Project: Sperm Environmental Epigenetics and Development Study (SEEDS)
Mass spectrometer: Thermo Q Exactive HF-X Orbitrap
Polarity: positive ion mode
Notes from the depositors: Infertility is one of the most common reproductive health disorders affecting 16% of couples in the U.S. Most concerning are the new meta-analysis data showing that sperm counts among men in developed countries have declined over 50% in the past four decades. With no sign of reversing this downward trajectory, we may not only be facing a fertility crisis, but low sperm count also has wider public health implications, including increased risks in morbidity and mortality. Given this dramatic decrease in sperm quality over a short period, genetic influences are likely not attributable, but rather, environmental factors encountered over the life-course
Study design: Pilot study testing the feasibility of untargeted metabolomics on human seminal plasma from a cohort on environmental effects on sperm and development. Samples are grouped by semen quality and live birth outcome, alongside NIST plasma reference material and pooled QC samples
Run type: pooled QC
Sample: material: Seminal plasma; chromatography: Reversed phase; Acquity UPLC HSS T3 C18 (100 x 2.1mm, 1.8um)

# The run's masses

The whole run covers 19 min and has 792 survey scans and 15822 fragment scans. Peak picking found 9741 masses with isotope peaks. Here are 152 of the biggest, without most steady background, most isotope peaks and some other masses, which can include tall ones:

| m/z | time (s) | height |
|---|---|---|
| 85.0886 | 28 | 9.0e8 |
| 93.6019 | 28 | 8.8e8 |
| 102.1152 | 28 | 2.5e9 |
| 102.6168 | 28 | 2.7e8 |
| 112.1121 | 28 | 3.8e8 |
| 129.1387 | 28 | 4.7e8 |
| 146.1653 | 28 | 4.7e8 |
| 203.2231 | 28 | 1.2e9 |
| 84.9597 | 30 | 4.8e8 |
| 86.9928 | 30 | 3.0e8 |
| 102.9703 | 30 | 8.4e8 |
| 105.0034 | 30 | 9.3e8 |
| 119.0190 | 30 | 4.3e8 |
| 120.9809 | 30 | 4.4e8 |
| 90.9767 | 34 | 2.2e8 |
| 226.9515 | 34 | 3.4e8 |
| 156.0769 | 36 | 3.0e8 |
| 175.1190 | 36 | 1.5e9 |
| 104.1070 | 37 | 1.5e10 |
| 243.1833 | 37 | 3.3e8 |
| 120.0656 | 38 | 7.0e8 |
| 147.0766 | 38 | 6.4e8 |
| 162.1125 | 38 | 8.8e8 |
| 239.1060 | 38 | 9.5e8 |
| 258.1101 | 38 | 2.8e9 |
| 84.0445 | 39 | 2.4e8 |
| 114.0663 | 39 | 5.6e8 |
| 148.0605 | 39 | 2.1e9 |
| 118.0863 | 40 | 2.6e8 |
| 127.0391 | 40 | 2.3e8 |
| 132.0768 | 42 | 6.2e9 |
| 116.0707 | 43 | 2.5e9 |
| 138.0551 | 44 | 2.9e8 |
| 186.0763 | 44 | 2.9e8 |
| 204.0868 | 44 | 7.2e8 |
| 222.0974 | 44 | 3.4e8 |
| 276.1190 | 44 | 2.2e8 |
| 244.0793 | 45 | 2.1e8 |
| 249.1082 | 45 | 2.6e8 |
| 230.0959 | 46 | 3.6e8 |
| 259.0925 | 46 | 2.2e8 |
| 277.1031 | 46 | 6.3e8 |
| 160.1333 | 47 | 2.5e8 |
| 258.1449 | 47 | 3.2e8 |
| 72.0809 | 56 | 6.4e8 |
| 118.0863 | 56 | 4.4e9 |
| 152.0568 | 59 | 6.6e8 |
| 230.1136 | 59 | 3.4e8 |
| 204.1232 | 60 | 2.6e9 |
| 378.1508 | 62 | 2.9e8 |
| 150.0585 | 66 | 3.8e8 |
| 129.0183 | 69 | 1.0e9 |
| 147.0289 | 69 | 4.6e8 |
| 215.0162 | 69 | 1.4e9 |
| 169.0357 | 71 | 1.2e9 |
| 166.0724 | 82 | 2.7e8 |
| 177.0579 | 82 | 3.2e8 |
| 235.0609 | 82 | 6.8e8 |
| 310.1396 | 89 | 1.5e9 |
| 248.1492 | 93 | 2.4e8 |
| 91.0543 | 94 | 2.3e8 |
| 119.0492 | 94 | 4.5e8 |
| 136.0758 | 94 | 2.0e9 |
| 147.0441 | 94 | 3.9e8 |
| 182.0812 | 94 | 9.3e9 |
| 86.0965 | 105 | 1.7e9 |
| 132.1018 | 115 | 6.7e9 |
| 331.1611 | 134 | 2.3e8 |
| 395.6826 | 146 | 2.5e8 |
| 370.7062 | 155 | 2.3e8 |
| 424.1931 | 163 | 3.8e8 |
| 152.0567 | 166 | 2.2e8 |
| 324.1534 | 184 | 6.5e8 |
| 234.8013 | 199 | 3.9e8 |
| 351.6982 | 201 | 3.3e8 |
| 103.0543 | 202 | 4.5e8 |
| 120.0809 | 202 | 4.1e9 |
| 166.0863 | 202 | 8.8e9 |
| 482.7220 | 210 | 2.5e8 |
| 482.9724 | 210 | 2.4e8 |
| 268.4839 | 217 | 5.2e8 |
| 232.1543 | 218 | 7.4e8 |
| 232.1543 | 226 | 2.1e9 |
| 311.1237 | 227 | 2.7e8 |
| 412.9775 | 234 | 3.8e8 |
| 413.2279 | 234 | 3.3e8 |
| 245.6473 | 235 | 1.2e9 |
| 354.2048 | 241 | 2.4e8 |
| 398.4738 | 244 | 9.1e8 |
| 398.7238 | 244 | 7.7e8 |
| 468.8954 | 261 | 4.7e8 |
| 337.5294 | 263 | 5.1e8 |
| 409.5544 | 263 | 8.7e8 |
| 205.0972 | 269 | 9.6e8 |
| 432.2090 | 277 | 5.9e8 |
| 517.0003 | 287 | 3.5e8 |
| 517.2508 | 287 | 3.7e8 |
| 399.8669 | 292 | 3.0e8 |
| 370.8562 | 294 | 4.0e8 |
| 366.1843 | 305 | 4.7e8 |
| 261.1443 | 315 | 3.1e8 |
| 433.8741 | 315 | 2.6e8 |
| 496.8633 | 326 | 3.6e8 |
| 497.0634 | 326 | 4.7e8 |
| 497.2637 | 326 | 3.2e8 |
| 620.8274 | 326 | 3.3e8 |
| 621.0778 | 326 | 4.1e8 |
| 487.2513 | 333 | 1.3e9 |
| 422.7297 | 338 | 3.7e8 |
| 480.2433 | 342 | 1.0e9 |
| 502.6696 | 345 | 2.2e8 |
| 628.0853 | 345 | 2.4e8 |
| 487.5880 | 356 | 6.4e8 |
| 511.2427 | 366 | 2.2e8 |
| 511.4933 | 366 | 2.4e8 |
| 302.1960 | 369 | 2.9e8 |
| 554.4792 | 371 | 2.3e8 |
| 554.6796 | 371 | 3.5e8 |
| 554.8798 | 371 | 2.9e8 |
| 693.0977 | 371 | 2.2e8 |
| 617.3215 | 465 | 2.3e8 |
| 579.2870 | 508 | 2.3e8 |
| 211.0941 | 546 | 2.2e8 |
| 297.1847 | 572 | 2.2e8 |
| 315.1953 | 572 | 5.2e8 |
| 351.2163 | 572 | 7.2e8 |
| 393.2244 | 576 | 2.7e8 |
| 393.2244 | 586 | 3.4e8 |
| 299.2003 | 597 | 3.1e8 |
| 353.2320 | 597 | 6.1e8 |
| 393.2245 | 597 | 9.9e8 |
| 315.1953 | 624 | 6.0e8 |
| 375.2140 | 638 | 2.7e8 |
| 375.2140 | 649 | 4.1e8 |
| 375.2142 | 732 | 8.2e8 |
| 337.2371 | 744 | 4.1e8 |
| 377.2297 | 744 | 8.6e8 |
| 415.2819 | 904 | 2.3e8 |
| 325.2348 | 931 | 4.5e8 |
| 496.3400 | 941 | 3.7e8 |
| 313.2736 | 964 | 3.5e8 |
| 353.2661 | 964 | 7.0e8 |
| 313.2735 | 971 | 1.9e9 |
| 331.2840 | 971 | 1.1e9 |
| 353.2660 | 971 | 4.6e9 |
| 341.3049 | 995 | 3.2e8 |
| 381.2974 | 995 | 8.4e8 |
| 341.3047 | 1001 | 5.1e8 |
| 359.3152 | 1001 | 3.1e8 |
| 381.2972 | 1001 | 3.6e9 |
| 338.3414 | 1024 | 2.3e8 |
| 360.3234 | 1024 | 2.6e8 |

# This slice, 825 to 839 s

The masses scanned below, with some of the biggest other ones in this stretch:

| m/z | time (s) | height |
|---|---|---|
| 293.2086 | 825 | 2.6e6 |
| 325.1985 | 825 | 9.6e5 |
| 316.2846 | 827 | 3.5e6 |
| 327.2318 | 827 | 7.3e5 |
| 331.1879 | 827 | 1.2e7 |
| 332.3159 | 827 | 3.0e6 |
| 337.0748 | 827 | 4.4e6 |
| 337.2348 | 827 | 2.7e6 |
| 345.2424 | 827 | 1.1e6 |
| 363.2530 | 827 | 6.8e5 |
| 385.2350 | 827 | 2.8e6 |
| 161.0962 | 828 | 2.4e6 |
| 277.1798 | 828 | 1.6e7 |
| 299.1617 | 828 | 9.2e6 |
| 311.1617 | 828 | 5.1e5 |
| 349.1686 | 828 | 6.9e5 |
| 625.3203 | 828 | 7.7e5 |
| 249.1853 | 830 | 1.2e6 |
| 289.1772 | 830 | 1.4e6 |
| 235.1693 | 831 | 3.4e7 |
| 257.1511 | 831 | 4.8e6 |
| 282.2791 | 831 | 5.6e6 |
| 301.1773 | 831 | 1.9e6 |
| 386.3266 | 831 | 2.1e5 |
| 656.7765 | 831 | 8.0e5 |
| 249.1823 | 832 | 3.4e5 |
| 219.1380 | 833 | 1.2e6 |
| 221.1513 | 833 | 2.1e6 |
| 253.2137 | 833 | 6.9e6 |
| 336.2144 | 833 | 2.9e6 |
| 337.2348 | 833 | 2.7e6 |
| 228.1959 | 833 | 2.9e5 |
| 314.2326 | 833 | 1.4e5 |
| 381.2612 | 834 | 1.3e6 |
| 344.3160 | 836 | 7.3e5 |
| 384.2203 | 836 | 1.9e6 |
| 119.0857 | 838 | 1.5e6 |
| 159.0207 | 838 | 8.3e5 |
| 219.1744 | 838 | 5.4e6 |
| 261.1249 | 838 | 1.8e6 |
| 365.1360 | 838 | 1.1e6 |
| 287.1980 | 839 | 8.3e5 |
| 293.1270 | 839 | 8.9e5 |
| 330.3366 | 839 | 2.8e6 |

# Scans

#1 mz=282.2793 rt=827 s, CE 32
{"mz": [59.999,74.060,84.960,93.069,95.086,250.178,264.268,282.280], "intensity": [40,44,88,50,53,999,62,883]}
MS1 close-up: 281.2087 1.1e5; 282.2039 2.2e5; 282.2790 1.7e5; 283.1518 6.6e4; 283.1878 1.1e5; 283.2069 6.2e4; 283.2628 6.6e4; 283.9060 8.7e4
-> The ion is C18H36NO+. A better scan would help confirm this. The spectrum may be mixed.

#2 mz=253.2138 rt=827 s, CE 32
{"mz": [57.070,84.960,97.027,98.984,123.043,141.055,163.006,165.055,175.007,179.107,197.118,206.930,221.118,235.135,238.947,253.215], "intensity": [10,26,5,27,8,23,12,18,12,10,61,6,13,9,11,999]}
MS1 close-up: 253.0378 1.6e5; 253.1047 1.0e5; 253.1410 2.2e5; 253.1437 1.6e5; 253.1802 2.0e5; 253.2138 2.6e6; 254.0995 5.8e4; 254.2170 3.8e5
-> Small ions: 57.070 C4H9+. Formula: undetermined. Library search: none.

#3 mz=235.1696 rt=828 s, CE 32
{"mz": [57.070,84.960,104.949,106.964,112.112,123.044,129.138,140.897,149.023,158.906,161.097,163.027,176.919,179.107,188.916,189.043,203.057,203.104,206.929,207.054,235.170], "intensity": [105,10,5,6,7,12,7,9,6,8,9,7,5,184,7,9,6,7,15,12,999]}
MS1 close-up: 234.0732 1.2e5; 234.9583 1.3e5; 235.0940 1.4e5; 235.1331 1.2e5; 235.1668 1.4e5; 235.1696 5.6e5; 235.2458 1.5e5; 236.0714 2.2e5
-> C15H23O2+; most likely C15H22O2 as [M+H]+. No structure assigned. A better scan would help confirm this. Estimated probability 0.73. The spectrum may be mixed.
Peaks: m/z 57.070 C4H9+; m/z 123.044 C7H7O2+; m/z 161.097 C11H13O+; m/z 179.107 C11H15O2+; m/z 235.170 C15H23O2+ (precursor)

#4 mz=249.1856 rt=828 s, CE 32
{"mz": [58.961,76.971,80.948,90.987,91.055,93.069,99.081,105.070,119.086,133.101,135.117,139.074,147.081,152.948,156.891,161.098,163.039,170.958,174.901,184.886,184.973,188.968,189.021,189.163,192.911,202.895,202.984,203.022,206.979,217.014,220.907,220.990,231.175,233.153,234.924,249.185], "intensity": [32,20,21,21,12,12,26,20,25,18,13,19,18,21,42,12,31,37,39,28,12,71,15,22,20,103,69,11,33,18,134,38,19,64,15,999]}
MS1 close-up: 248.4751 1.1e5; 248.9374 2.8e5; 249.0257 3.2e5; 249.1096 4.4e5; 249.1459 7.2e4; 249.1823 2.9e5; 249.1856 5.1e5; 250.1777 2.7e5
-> The ion is C16H25O2+. A better scan would help confirm this. The spectrum may be mixed.

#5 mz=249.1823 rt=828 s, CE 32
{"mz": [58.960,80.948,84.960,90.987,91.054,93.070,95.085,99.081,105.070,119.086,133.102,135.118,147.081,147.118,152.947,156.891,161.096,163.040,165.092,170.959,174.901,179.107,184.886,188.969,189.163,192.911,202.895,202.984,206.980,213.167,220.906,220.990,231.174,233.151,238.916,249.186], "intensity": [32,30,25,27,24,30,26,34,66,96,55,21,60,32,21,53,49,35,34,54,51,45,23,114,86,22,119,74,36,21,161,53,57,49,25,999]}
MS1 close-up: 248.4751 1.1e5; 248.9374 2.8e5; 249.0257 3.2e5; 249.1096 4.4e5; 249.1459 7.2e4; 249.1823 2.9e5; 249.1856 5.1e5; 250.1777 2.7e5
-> Reads as inorganic or metal-containing ion. Estimated probability 0.80. The spectrum may be mixed.

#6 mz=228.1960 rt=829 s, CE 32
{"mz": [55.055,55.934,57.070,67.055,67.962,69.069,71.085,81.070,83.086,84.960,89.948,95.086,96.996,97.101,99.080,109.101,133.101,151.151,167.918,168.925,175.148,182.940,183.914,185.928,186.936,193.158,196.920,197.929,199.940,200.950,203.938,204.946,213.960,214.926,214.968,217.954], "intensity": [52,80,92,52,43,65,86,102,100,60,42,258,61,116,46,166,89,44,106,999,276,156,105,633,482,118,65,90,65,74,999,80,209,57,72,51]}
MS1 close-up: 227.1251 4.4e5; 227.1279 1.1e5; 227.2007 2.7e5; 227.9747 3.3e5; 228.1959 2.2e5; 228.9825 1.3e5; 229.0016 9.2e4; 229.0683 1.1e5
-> Best ion formula, uncertain: C13H26NO2+. The call may need more than this one scan. Some main peaks are unassigned, so the spectrum may be mixed. The spectrum may be mixed.

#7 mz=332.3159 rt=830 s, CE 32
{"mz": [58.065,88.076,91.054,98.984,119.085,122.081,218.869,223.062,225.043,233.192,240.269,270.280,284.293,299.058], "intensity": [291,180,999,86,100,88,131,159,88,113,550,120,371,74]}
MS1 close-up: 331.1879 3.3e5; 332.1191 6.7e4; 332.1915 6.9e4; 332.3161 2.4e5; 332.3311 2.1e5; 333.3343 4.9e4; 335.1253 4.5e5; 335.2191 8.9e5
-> Small ions: 122.081 C4H12NO3+, 91.054 C7H7+, 88.076 C4H10NO+, 58.065 C3H8N+. Commonly read as 91.054 (benzyl or tropylium), though other structures fit. Formula: undetermined. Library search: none. The spectrum may be mixed.

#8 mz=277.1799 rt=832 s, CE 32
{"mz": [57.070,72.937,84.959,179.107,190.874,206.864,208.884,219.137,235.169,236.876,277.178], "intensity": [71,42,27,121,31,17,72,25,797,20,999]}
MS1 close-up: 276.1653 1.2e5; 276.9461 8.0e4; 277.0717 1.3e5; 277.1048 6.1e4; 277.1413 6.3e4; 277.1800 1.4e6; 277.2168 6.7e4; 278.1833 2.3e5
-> Precursor loses C2H2O to 235.169. Formula candidates: C17H25O3+, score 0.55. Assuming C17H25O3+: peaks explained: 235.169 C15H23O2+, 179.107 C11H15O2+, 57.070 C4H9+. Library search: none.

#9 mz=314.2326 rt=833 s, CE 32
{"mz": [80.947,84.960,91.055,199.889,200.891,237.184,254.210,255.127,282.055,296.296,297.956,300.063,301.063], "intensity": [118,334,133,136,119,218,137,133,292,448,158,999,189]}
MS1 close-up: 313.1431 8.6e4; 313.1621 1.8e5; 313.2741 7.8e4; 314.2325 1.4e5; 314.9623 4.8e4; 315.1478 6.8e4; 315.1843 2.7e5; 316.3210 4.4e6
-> Best ion formula, uncertain: C17H32NO4+. This ion alone may not settle the call. Some main peaks are unassigned, so the spectrum may be mixed.

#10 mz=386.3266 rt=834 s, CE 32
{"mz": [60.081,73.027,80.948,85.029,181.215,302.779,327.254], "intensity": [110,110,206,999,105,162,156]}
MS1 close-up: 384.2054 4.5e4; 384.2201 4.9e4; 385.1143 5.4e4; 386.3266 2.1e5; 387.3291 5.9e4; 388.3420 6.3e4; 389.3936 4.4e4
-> Fragments are those of a acylcarnitine. Mass fits CAR 15:0, C22H43NO4, as [M+H]+.
Peaks: m/z 60.081 C3H10N+; m/z 85.029 C4H5O2+; m/z 327.254 C19H35O4+

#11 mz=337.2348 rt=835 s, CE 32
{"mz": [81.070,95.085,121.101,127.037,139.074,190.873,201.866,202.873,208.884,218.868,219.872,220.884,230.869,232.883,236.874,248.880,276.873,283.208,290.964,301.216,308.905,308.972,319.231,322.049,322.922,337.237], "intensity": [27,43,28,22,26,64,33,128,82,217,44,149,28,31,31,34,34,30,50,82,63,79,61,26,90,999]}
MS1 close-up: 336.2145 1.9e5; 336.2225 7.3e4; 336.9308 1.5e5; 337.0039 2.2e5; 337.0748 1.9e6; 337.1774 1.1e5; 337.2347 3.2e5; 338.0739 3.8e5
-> Best ion formula, uncertain: C18H34NaO4+. This ion alone may not settle the call. The spectrum may be mixed.

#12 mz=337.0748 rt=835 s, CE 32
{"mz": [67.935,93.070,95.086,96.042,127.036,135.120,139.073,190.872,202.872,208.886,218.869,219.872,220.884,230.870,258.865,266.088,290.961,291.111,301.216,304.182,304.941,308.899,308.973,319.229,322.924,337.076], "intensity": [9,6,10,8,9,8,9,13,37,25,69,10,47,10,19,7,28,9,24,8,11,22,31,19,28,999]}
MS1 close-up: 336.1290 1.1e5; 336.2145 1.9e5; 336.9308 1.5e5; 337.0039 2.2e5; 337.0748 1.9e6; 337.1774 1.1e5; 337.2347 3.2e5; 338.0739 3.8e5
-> Likely iron adduct ion: Fe2C9H27N3O3+. Estimated probability 0.53.

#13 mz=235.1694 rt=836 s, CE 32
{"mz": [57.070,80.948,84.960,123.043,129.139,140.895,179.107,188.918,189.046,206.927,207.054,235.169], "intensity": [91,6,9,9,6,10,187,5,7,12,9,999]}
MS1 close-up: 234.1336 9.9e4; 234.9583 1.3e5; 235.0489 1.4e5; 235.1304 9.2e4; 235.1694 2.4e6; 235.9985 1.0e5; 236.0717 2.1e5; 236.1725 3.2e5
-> Likely 3,5-Ditert-butyl-4-hydroxybenzaldehyde, CC(C)(C)c1cc(C=O)cc(C(C)(C)C)c1O (C15H22O2, [M+H]+). Estimated probability 0.87.
Peaks: m/z 57.070 C4H9+ from *C(C)(C)C; m/z 123.043 C7H7O2+; m/z 179.107 C11H15O2+ from *c1cc(C=O)cc(C(C)(C)C)c1O; m/z 235.169 C15H23O2+ (precursor)
Candidates for C15H22O2 [M+H]+, with the chance of each: 87% 3,5-Ditert-butyl-4-hydroxybenzaldehyde, CC(C)(C)c1cc(C=O)cc(C(C)(C)C)c1O; 6% 3,5-Di-tert-butylsalicylaldehyde, CC(C)(C)c1cc(C=O)c(O)c(C(C)(C)C)c1; 7% other

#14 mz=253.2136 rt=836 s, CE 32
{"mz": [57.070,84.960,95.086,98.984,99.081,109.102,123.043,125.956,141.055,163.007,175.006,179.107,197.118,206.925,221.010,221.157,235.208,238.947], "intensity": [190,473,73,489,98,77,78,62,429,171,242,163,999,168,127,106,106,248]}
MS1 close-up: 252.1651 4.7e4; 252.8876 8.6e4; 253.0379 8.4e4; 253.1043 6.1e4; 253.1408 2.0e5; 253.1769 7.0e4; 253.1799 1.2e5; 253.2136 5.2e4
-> Small ions: 57.070 C4H9+. Formula: undetermined. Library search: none. The spectrum may be mixed.

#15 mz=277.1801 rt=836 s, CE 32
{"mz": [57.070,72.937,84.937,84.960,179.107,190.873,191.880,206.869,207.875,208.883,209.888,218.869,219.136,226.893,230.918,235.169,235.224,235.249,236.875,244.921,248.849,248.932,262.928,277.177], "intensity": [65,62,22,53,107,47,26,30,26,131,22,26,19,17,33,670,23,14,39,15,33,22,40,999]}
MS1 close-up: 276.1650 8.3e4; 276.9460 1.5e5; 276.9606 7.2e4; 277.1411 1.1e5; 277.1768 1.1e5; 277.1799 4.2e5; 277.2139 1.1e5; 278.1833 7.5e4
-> Precursor loses C2H2O to 235.169. Small ions: 57.070 C4H9+. Formula candidates: C17H25O3+, score 0.20. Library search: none. The spectrum may be mixed.

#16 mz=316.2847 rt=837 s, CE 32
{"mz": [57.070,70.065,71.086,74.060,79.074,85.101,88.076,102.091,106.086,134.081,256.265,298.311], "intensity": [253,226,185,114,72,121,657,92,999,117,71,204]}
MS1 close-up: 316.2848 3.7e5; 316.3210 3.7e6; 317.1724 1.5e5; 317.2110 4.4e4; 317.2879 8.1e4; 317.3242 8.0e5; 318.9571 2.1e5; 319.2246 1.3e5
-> C18H38NO3+; most likely C18H37NO3 as [M+H]+. No structure assigned. Estimated probability 0.70. The spectrum may be mixed.
Peaks: m/z 57.070 C4H9+; m/z 70.065 C4H8N+; m/z 71.086 C5H11+; m/z 74.060 C3H8NO+; m/z 85.101 C6H13+; m/z 88.076 C4H10NO+; m/z 102.091 C5H12NO+; m/z 106.086 C4H12NO2+; m/z 134.081 C5H12NO3+; m/z 256.265 C16H34NO+
Candidates for C18H37NO3 [M+H]+, with the chance of each: 25% N,N-bis(2-hydroxyethyl)tetradecanamide, CCCCCCCCCCCCCC(=O)N(CCO)CCO; 75% other

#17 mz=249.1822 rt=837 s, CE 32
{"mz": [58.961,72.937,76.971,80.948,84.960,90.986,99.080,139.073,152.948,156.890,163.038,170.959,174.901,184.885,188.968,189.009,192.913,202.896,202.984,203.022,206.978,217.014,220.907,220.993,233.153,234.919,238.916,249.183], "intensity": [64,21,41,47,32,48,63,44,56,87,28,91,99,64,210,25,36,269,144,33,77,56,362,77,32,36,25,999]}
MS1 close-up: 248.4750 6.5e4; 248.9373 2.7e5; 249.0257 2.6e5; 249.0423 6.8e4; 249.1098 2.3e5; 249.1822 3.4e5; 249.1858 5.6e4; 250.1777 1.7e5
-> Reads as inorganic or metal-containing ion. Estimated probability 0.80. The spectrum may be mixed.

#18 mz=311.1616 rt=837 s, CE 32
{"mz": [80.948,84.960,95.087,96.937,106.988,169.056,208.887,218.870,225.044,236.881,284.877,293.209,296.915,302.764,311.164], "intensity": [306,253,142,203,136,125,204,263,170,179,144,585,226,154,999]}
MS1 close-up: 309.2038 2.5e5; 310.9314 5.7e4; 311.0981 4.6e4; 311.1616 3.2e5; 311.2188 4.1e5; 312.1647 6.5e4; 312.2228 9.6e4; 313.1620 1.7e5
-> The ion is C18H24NaO3+. This ion alone may not settle the call. The spectrum may be mixed.

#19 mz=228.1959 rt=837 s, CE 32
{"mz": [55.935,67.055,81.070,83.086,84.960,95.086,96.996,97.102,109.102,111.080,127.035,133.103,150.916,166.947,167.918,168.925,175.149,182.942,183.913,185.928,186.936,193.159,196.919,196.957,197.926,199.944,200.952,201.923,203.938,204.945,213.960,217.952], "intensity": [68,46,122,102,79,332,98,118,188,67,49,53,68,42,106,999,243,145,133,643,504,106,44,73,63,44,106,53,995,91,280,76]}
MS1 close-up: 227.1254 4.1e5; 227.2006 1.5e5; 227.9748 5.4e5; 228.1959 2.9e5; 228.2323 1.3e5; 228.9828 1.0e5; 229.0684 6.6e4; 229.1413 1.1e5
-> Best ion formula, uncertain: C13H26NO2+. The call may need more than this one scan. Some main peaks are unassigned, so the spectrum may be mixed. The spectrum may be mixed.

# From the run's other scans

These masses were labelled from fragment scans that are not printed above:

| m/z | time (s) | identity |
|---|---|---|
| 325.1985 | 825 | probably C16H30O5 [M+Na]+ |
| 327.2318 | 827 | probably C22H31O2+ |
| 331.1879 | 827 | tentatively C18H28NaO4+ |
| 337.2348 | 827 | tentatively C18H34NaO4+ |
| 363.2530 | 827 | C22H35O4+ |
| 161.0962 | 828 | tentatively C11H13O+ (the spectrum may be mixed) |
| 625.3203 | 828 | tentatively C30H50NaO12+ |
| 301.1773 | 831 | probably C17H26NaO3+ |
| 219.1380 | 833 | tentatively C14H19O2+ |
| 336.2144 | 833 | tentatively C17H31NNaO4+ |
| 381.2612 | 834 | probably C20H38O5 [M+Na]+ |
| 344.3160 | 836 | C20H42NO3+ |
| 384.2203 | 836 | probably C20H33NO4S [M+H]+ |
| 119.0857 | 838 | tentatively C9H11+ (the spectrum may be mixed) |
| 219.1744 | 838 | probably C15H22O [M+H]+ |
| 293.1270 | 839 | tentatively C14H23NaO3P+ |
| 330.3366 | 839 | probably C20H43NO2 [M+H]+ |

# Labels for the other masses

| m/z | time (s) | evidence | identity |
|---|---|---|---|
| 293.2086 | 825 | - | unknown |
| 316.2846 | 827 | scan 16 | probably C18H37NO3 [M+H]+ (the spectrum may be mixed) |
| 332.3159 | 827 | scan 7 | unknown |
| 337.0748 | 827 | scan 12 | probably an iron adduct ion |
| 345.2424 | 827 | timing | probably [M+H-H2O]+ of the molecule that gives 363.2530 (C22H34O4) |
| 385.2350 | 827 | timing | probably [M+Na]+ of the molecule that gives 363.2530 (C22H34O4) |
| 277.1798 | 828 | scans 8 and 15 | unknown |
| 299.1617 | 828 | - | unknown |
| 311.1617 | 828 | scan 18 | probably C18H24NaO3+ (the spectrum may be mixed) |
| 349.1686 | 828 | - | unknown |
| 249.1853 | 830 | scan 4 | probably C16H25O2+ (the spectrum may be mixed) |
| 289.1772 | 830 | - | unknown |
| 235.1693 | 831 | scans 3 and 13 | likely 3,5-Ditert-butyl-4-hydroxybenzaldehyde, C15H22O2 [M+H]+, usually a lab contaminant |
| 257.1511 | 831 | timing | probably [M+Na]+ of the molecule that gives 235.1693 (likely 3,5-Ditert-butyl-4-hydroxybenzaldehyde), usually a lab contaminant |
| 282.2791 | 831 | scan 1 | probably C18H36NO+ (the spectrum may be mixed) |
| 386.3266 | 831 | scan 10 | CAR 15:0, C22H43NO4 [M+H]+ |
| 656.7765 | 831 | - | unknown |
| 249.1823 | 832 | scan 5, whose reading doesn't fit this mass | unknown |
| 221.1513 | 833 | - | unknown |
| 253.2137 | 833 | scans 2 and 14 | unknown |
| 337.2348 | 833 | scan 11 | tentatively C18H34NaO4+ (the spectrum may be mixed) |
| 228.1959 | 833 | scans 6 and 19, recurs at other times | tentatively C13H26NO2+ (the spectrum may be mixed) (perhaps background, or a peak's tail) |
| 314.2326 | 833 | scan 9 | tentatively C17H32NO4+ (the spectrum may be mixed) |
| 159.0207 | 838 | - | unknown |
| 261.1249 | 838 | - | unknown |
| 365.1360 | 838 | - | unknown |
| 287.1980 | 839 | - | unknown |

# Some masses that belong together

- At 827 s, 3 masses probably come from one molecule, C22H34O4: 363.2530 [M+H]+, 385.2350 [M+Na]+ and 345.2424 [M+H-H2O]+.
- At 831 s, 2 masses probably come from one molecule, likely 3,5-Ditert-butyl-4-hydroxybenzaldehyde (C15H22O2), usually a lab contaminant: 235.1693 [M+H]+ and 257.1511 [M+Na]+.